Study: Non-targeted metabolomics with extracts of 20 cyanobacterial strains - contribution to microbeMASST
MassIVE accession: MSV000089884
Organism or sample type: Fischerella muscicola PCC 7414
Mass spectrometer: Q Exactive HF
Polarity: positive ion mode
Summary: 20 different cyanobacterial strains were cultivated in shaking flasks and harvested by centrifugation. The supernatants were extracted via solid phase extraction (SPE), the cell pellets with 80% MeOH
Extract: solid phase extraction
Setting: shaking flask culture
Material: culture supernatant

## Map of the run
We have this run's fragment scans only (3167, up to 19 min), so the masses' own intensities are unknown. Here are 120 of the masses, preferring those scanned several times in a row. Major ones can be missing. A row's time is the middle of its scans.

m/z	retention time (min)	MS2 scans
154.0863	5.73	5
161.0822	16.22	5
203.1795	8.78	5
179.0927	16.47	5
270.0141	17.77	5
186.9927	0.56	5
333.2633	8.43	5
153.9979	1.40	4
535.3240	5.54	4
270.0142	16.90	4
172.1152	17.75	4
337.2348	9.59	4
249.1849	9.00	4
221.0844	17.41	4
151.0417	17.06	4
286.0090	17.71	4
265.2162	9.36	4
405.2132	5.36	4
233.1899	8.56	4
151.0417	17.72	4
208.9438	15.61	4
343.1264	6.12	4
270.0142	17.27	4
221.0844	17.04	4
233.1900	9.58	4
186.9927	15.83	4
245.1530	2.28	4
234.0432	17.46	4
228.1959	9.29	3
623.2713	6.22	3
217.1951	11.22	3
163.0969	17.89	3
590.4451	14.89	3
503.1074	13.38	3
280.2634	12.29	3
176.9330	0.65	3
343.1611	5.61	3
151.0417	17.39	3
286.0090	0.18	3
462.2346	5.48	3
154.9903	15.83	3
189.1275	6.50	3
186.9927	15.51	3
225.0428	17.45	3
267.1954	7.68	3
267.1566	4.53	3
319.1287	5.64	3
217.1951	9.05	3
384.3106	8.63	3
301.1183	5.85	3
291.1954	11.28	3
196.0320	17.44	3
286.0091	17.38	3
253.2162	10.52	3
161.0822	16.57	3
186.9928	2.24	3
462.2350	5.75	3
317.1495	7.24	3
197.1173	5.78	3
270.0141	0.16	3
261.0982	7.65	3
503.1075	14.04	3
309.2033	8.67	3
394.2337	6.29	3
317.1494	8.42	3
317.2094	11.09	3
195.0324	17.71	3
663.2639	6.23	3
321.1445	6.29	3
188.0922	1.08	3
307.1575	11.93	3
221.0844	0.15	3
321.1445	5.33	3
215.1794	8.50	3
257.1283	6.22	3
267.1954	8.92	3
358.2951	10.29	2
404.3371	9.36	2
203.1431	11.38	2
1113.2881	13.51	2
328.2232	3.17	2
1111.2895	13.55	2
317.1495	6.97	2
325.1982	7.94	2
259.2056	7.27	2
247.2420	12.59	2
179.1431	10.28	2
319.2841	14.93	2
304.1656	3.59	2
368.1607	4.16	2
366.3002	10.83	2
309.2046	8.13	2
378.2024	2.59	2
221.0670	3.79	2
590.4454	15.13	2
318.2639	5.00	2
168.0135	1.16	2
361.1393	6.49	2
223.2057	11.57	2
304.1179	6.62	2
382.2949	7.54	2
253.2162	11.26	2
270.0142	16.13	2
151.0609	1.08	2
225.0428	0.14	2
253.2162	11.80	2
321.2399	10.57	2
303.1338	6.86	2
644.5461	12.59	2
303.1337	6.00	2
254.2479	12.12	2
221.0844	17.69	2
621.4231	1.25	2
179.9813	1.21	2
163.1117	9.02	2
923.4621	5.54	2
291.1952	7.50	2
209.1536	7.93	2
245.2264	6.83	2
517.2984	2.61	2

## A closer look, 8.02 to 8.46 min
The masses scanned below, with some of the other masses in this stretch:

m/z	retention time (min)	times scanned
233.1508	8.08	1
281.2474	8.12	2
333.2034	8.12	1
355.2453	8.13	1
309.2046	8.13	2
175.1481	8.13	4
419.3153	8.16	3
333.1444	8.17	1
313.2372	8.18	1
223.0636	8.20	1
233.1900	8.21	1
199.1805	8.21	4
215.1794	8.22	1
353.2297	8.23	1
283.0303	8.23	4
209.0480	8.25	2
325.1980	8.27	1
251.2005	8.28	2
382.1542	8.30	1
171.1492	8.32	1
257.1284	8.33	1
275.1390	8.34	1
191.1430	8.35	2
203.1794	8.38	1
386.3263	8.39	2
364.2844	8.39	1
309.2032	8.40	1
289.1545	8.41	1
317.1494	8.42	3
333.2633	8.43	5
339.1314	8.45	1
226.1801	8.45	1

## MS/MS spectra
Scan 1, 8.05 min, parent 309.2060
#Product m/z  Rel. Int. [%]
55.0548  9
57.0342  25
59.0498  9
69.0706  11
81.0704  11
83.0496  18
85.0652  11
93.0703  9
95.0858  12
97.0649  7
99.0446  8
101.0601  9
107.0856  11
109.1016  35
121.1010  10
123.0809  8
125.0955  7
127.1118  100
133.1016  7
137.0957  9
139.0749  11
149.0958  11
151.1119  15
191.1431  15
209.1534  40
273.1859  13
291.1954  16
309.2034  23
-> Composition C18H29O4+; not identified further. Estimated probability 0.96.
Fragment ions:
  309.2034 C18H29O4+ precursor
  291.1954 C18H27O3+ (loss of H2O)
  273.1859 C18H25O2+ (loss of 2 H2O)
  209.1534 C13H21O2+
  191.1431 C13H19O+
  151.1119 C10H15O+
  149.0958 C10H13O+
  139.0749 C8H11O2+
  137.0957 C9H13O+
  133.1016 C10H13+
  127.1118 C8H15O+
  125.0955 C8H13O+
  123.0809 C8H11O+
  121.1010 C9H13+
  109.1016 C8H13+
  107.0856 C8H11+
  101.0601 C5H9O2+
  99.0446 C5H7O2+
  97.0649 C6H9O+
  95.0858 C7H11+
  93.0703 C7H9+
  85.0652 C5H9O+
  83.0496 C5H7O+
  81.0704 C6H9+
  69.0706 C5H9+
  59.0498 C3H7O+
  57.0342 C3H5O+
  55.0548 C4H7+

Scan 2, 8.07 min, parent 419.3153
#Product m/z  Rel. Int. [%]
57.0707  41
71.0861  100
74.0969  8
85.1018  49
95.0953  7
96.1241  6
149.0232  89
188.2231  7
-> By mass alone: 85.1018 C6H13+, 74.0969 C4H12N+, 71.0861 C5H11+.

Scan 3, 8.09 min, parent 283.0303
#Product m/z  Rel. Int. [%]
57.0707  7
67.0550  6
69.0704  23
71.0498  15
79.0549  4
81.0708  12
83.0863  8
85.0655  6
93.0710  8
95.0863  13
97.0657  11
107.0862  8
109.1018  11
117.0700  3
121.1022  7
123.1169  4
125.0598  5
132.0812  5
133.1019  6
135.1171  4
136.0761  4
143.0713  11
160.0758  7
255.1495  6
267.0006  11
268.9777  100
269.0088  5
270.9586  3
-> By mass alone: 71.0498 C4H7O+, 69.0704 C5H9+.

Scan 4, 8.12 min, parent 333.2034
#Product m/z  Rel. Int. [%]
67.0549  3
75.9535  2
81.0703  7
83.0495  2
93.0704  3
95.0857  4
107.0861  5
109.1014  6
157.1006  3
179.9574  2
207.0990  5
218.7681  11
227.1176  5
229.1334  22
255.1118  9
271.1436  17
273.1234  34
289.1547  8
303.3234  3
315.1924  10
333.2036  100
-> Composition C18H30NaO4+; not identified further. This ion alone may not settle the call.

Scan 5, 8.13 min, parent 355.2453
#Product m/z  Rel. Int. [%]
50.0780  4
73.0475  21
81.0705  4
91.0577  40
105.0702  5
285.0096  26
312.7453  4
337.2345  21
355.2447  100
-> Likely siloxane background ion. Estimated probability 0.95.

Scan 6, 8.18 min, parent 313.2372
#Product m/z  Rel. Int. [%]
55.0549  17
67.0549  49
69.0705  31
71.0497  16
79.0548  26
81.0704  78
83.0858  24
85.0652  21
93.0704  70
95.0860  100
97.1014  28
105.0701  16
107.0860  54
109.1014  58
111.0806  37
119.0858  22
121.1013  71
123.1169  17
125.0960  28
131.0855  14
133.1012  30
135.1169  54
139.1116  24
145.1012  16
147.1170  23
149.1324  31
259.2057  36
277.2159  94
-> Tentatively the lipid FA 18:1;O3 (C18H34O5, [M+H-H2O]+). Estimated probability 0.50.
Fragment ions:
  259.2057 C18H27O+ (loss of 3 H2O)
  149.1324 C11H17+
  147.1170 C11H15+
  145.1012 C11H13+
  139.1116 C9H15O+
  135.1169 C10H15+
  133.1012 C10H13+
  131.0855 C10H11+
  125.0960 C8H13O+
  123.1169 C9H15+
  121.1013 C9H13+
  119.0858 C9H11+
  111.0806 C7H11O+
  109.1014 C8H13+
  107.0860 C8H11+
  105.0701 C8H9+
  97.1014 C7H13+
  95.0860 C7H11+
  93.0704 C7H9+
  85.0652 C5H9O+
  83.0858 C6H11+
  81.0704 C6H9+
  79.0548 C6H7+
  71.0497 C4H7O+
  69.0705 C5H9+
  67.0549 C5H7+
  55.0549 C4H7+

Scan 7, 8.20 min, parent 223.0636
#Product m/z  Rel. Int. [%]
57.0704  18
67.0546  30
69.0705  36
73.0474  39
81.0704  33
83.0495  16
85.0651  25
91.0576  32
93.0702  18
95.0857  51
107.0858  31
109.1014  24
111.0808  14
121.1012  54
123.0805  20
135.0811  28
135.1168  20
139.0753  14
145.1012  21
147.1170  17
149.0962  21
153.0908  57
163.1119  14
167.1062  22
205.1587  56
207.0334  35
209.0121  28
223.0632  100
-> By mass alone: 135.0811 C9H11O+, 111.0808 C7H11O+, 107.0858 C8H11+, 95.0857 C7H11+, 93.0702 C7H9+, 85.0651 C5H9O+, 83.0495 C5H7O+, 81.0704 C6H9+, 69.0705 C5H9+, 67.0546 C5H7+, 57.0704 C4H9+.

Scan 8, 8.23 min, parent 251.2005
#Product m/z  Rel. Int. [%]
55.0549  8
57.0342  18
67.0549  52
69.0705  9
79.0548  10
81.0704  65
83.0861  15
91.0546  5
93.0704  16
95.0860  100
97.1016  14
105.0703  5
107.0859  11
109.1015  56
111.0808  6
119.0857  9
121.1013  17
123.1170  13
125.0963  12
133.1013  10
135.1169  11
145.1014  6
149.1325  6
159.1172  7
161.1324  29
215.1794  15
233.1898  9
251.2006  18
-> Composition C16H27O2+; not identified further. Estimated probability 1.00. Likely class: Fatty Acyls.
Fragment ions:
  251.2006 C16H27O2+ precursor
  233.1898 C16H25O+ (loss of H2O)
  215.1794 C16H23+ (loss of 2 H2O)
  161.1324 C12H17+ (loss of C4H10O2)
  149.1325 C11H17+
  135.1169 C10H15+
  133.1013 C10H13+
  125.0963 C8H13O+
  123.1170 C9H15+
  121.1013 C9H13+
  119.0857 C9H11+
  111.0808 C7H11O+
  109.1015 C8H13+
  107.0859 C8H11+
  105.0703 C8H9+
  97.1016 C7H13+
  95.0860 C7H11+
  93.0704 C7H9+
  91.0546 C7H7+
  83.0861 C6H11+
  81.0704 C6H9+
  79.0548 C6H7+
  69.0705 C5H9+
  67.0549 C5H7+
  57.0342 C3H5O+
  55.0549 C4H7+

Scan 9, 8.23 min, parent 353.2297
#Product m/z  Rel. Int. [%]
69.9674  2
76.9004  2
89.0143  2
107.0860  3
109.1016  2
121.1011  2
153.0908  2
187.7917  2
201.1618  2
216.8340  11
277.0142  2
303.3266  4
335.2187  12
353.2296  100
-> By mass alone: 121.1011 C9H13+, 109.1016 C8H13+, 107.0860 C8H11+.

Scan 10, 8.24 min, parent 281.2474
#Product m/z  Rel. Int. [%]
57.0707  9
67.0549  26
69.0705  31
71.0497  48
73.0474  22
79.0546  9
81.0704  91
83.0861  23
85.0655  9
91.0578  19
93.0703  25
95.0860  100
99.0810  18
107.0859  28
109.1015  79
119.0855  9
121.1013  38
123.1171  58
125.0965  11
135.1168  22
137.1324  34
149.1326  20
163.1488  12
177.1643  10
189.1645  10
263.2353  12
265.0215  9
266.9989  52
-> Composition C18H33O2+; not identified further. Estimated probability 1.00.
Fragment ions:
  177.1643 C13H21+
  163.1488 C12H19+
  149.1326 C11H17+
  137.1324 C10H17+
  135.1168 C10H15+
  125.0965 C8H13O+
  123.1171 C9H15+
  121.1013 C9H13+
  119.0855 C9H11+
  109.1015 C8H13+
  107.0859 C8H11+
  99.0810 C6H11O+
  95.0860 C7H11+
  93.0703 C7H9+
  85.0655 C5H9O+
  83.0861 C6H11+
  81.0704 C6H9+
  79.0546 C6H7+
  71.0497 C4H7O+
  69.0705 C5H9+
  67.0549 C5H7+
  57.0707 C4H9+

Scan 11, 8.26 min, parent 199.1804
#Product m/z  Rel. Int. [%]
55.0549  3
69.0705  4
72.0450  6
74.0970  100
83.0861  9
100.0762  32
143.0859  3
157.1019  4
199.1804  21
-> Ion C11H23N2O+, likely [M+H]+ of C11H22N2O; structure open. Estimated probability 0.96. Likely class: Organic carbonic acids and derivatives.
Ranked candidates for C11H22N2O [M+H]+:
  3-cyclohexyl-1,1-diethylurea, CCN(CC)C(=O)NC1CCCCC1: 20%
  not listed: 80%
Fragment ions:
  199.1804 C11H23N2O+ precursor
  100.0762 C5H10NO+ (loss of C6H13N)
  83.0861 C6H11+
  74.0970 C4H12N+
  72.0450 C3H6NO+
  69.0705 C5H9+

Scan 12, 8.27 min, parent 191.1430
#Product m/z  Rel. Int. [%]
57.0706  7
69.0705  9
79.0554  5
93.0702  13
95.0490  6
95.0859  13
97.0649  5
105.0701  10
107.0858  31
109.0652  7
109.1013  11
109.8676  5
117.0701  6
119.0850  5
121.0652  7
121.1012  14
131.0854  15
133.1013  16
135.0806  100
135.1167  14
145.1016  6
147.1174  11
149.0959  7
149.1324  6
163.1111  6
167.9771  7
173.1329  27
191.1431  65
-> Composition C13H19O+; not identified further. Estimated probability 1.00.
Fragment ions:
  191.1431 C13H19O+ precursor
  173.1329 C13H17+ (loss of H2O)
  149.1324 C11H17+ (loss of C2H2O)
  149.0959 C10H13O+ (loss of C3H6)
  147.1174 C11H15+ (loss of C2H4O)
  145.1016 C11H13+ (loss of C2H6O)
  135.1167 C10H15+ (loss of C3H4O)
  135.0806 C9H11O+ (loss of C4H8)
  133.1013 C10H13+ (loss of C3H6O)
  131.0854 C10H11+ (loss of C3H8O)
  121.1012 C9H13+ (loss of C4H6O)
  121.0652 C8H9O+ (loss of C5H10)
  119.0850 C9H11+ (loss of C4H8O)
  117.0701 C9H9+ (loss of C4H10O)
  109.1013 C8H13+ (loss of C5H6O)
  109.0652 C7H9O+ (loss of C6H10)
  107.0858 C8H11+ (loss of C5H8O)
  105.0701 C8H9+ (loss of C5H10O)
  97.0649 C6H9O+ (loss of C7H10)
  95.0859 C7H11+ (loss of C6H8O)
  95.0490 C6H7O+ (loss of C7H12)
  93.0702 C7H9+ (loss of C6H10O)
  79.0554 C6H7+
  69.0705 C5H9+
  57.0706 C4H9+

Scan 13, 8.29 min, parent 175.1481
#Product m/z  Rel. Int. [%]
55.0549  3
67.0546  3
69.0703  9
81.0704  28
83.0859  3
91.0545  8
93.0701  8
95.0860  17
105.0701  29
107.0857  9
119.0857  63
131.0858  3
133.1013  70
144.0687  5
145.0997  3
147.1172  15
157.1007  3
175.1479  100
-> Composition C13H19+; not identified further. Estimated probability 1.00.
Fragment ions:
  175.1479 C13H19+ precursor
  147.1172 C11H15+ (loss of C2H4)
  133.1013 C10H13+ (loss of C3H6)
  131.0858 C10H11+ (loss of C3H8)
  119.0857 C9H11+ (loss of C4H8)
  107.0857 C8H11+ (loss of C5H8)
  105.0701 C8H9+ (loss of C5H10)
  95.0860 C7H11+ (loss of C6H8)
  93.0701 C7H9+ (loss of C6H10)
  91.0545 C7H7+ (loss of C6H12)
  83.0859 C6H11+ (loss of C7H8)
  81.0704 C6H9+ (loss of C7H10)
  69.0703 C5H9+
  67.0546 C5H7+
  55.0549 C4H7+

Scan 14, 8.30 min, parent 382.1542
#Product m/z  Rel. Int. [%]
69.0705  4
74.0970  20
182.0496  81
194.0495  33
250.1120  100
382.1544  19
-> Likely CSc1nc(NCC=C(C)C)c2ncn(C3OC(CO)C(O)C3O)c2n1 (C16H23N5O4S, [M+H]+). Estimated probability 0.77. Likely class: Purine nucleosides.
Ranked candidates for C16H23N5O4S [M+H]+:
  CSc1nc(NCC=C(C)C)c2ncn(C3OC(CO)C(O)C3O)c2n1: 77%
  not listed: 23%
Fragment ions:
  382.1544 C16H24N5O4S+ precursor
  74.0970 C4H12N+

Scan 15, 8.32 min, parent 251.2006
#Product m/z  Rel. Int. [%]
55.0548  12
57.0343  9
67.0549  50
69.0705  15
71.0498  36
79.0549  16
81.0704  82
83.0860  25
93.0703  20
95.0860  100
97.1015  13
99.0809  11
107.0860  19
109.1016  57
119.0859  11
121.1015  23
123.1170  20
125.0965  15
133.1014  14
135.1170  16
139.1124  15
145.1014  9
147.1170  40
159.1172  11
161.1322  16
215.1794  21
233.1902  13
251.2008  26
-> Composition C16H27O2+; not identified further. Estimated probability 1.00. Likely class: Fatty Acyls.
Fragment ions:
  251.2008 C16H27O2+ precursor
  233.1902 C16H25O+ (loss of H2O)
  215.1794 C16H23+ (loss of 2 H2O)
  161.1322 C12H17+ (loss of C4H10O2)
  147.1170 C11H15+
  139.1124 C9H15O+
  135.1170 C10H15+
  133.1014 C10H13+
  125.0965 C8H13O+
  123.1170 C9H15+
  121.1015 C9H13+
  119.0859 C9H11+
  109.1016 C8H13+
  107.0860 C8H11+
  99.0809 C6H11O+
  97.1015 C7H13+
  95.0860 C7H11+
  93.0703 C7H9+
  83.0860 C6H11+
  81.0704 C6H9+
  79.0549 C6H7+
  71.0498 C4H7O+
  69.0705 C5H9+
  67.0549 C5H7+
  57.0343 C3H5O+
  55.0548 C4H7+

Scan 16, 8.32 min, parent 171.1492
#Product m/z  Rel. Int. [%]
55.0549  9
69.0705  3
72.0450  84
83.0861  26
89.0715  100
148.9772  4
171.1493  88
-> Ion C9H19N2O+, likely [M+H]+ of C9H18N2O; structure open. Estimated probability 0.90.
Ranked candidates for C9H18N2O [M+H]+:
  3-Cyclohexyl-1,1-dimethylurea, CN(C)C(=O)NC1CCCCC1: 28%
  not listed: 72%
Fragment ions:
  171.1493 C9H19N2O+ precursor
  89.0715 C3H9N2O+ (loss of C6H10)
  83.0861 C6H11+ (loss of C3H8N2O)
  72.0450 C3H6NO+ (loss of C6H13N)
  55.0549 C4H7+

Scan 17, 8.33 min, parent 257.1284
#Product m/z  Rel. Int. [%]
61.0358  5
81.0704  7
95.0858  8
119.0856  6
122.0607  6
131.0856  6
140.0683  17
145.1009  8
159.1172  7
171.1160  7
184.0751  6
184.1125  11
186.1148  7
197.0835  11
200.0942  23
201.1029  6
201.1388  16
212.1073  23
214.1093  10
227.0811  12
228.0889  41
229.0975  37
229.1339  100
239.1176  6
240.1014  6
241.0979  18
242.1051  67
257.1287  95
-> Composition C15H17N2O2+; not identified further. May be an in-source fragment. Estimated probability 1.00.
Fragment ions:
  257.1287 C15H17N2O2+ precursor
  242.1051 C14H14N2O2+•
  241.0979 C14H13N2O2+ (loss of CH4)
  239.1176 C15H15N2O+ (loss of H2O)
  229.1339 C14H17N2O+ (loss of CO)
  229.0975 C13H13N2O2+ (loss of C2H4)
  212.1073 C14H14NO+ (loss of CH3NO)
  201.1388 C13H17N2+ (loss of C2O2)
  201.1029 C12H13N2O+ (loss of C3H4O)
  200.0942 C12H12N2O+•
  197.0835 C13H11NO+•
  184.1125 C13H14N+ (loss of C2H3NO2)
  159.1172 C12H15+ (loss of C3H2N2O2)
  145.1009 C11H13+
  131.0856 C10H11+
  122.0607 C7H8NO+
  119.0856 C9H11+
  95.0858 C7H11+
  81.0704 C6H9+

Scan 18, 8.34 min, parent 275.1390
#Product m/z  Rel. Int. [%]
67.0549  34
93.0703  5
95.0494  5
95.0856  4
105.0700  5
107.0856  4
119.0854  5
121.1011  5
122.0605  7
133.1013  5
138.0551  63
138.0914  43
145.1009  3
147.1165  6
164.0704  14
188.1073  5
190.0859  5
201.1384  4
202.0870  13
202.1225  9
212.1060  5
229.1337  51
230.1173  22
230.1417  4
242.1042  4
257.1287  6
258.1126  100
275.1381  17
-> Ion C15H19N2O3+, likely [M+H]+ of C15H18N2O3; structure open. Estimated probability 0.80.
Fragment ions:
  275.1381 C15H19N2O3+ precursor
  258.1126 C15H16NO3+ (loss of NH3)
  257.1287 C15H17N2O2+ (loss of H2O)
  230.1173 C14H16NO2+ (loss of CH3NO)
  229.1337 C14H17N2O+ (loss of CH2O2)
  202.1225 C13H16NO+ (loss of C2H3NO2)
  202.0870 C12H12NO2+ (loss of C3H7NO)
  190.0859 C11H12NO2+ (loss of C4H7NO)
  188.1073 C12H14NO+ (loss of C3H5NO2)
  164.0704 C9H10NO2+
  147.1165 C11H15+
  138.0914 C8H12NO+
  138.0551 C7H8NO2+
  133.1013 C10H13+
  122.0605 C7H8NO+
  121.1011 C9H13+
  119.0854 C9H11+
  105.0700 C8H9+
  95.0856 C7H11+
  95.0494 C6H7O+
  93.0703 C7H9+
  67.0549 C5H7+

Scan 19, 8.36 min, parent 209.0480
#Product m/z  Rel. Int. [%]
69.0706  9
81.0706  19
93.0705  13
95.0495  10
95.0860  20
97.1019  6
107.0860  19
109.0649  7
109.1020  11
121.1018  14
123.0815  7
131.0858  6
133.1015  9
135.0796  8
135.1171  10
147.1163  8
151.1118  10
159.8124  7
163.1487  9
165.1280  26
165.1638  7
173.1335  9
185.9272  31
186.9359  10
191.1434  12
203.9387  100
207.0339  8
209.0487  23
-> Likely inorganic or metal-containing ion. A better scan would help confirm this. Estimated probability 0.78.

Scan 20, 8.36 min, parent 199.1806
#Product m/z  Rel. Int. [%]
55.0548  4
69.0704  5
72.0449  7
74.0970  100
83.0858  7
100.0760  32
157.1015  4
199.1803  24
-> Ion C11H23N2O+, likely [M+H]+ of C11H22N2O; structure open. Estimated probability 0.96. Likely class: Organic carbonic acids and derivatives.
Ranked candidates for C11H22N2O [M+H]+:
  3-cyclohexyl-1,1-diethylurea, CCN(CC)C(=O)NC1CCCCC1: 20%
  not listed: 80%
Fragment ions:
  199.1803 C11H23N2O+ precursor
  100.0760 C5H10NO+ (loss of C6H13N)
  83.0858 C6H11+
  74.0970 C4H12N+
  72.0449 C3H6NO+
  69.0704 C5H9+
  55.0548 C4H7+

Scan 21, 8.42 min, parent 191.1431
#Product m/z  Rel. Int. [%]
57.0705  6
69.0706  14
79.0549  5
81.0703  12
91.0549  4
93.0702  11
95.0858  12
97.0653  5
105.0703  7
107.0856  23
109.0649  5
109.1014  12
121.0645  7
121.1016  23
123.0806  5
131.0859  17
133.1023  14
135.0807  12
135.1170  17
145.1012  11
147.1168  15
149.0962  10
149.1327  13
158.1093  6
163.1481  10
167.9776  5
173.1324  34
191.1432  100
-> Composition C13H19O+; not identified further. Estimated probability 1.00.
Fragment ions:
  191.1432 C13H19O+ precursor
  173.1324 C13H17+ (loss of H2O)
  163.1481 C12H19+ (loss of CO)
  158.1093 C12H14+•
  149.1327 C11H17+ (loss of C2H2O)
  149.0962 C10H13O+ (loss of C3H6)
  147.1168 C11H15+ (loss of C2H4O)
  145.1012 C11H13+ (loss of C2H6O)
  135.1170 C10H15+ (loss of C3H4O)
  135.0807 C9H11O+ (loss of C4H8)
  133.1023 C10H13+ (loss of C3H6O)
  131.0859 C10H11+ (loss of C3H8O)
  123.0806 C8H11O+ (loss of C5H8)
  121.1016 C9H13+ (loss of C4H6O)
  121.0645 C8H9O+ (loss of C5H10)
  109.1014 C8H13+ (loss of C5H6O)
  109.0649 C7H9O+ (loss of C6H10)
  107.0856 C8H11+ (loss of C5H8O)
  105.0703 C8H9+ (loss of C5H10O)
  97.0653 C6H9O+ (loss of C7H10)
  95.0858 C7H11+ (loss of C6H8O)
  93.0702 C7H9+ (loss of C6H10O)
  91.0549 C7H7+
  81.0703 C6H9+
  79.0549 C6H7+
  69.0706 C5H9+
  57.0705 C4H9+

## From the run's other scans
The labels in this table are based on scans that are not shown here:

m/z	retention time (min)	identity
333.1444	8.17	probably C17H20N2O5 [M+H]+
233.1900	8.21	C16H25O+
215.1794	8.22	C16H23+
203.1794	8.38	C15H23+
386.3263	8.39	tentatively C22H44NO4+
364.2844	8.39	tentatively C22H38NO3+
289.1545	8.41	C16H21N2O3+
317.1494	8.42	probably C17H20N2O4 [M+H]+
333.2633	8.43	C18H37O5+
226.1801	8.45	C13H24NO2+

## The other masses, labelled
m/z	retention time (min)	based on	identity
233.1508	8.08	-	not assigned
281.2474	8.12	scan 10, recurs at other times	C18H33O2+ (perhaps background, or a peak's tail)
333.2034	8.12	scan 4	probably C18H30NaO4+
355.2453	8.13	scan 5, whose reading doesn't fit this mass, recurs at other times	not assigned (perhaps background, or a peak's tail)
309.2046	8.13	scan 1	C18H29O4+
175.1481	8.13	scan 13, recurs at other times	C13H19+ (perhaps background, or a peak's tail)
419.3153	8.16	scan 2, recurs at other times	not assigned (perhaps background, or a peak's tail)
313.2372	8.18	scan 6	tentatively FA 18:1;O3, C18H34O5 [M+H-H2O]+
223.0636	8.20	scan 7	not assigned
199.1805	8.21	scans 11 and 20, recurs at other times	probably C11H22N2O [M+H]+ (perhaps background, or a peak's tail)
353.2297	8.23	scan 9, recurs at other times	not assigned (perhaps background, or a peak's tail)
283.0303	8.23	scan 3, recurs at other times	not assigned (perhaps background, or a peak's tail)
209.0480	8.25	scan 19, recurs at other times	probably an inorganic or metal-containing ion (perhaps background, or a peak's tail)
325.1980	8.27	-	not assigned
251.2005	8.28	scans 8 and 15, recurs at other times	C16H27O2+ (perhaps background, or a peak's tail)
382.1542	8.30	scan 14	likely CSc1nc(NCC=C(C)C)c2ncn(C3OC(CO)C(O)C3O)c2n1, C16H23N5O4S [M+H]+
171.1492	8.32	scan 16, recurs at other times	probably C9H18N2O [M+H]+ (perhaps background, or a peak's tail)
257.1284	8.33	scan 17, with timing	probably [M+H-H2O]+ of the molecule that gives 275.1390 (C15H18N2O3)
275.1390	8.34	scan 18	probably C15H18N2O3 [M+H]+
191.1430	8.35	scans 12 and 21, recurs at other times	C13H19O+ (perhaps background, or a peak's tail)
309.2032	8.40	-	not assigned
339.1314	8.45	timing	probably [M+Na]+ of the molecule that gives 317.1494 (C17H20N2O4)

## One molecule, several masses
- At 8.34 min, 2 masses probably come from one molecule, C15H18N2O3: 275.1390 [M+H]+ and 257.1284 [M+H-H2O]+.
- At 8.42 min, 2 masses probably come from one molecule, C17H20N2O4: 317.1494 [M+H]+ and 339.1314 [M+Na]+.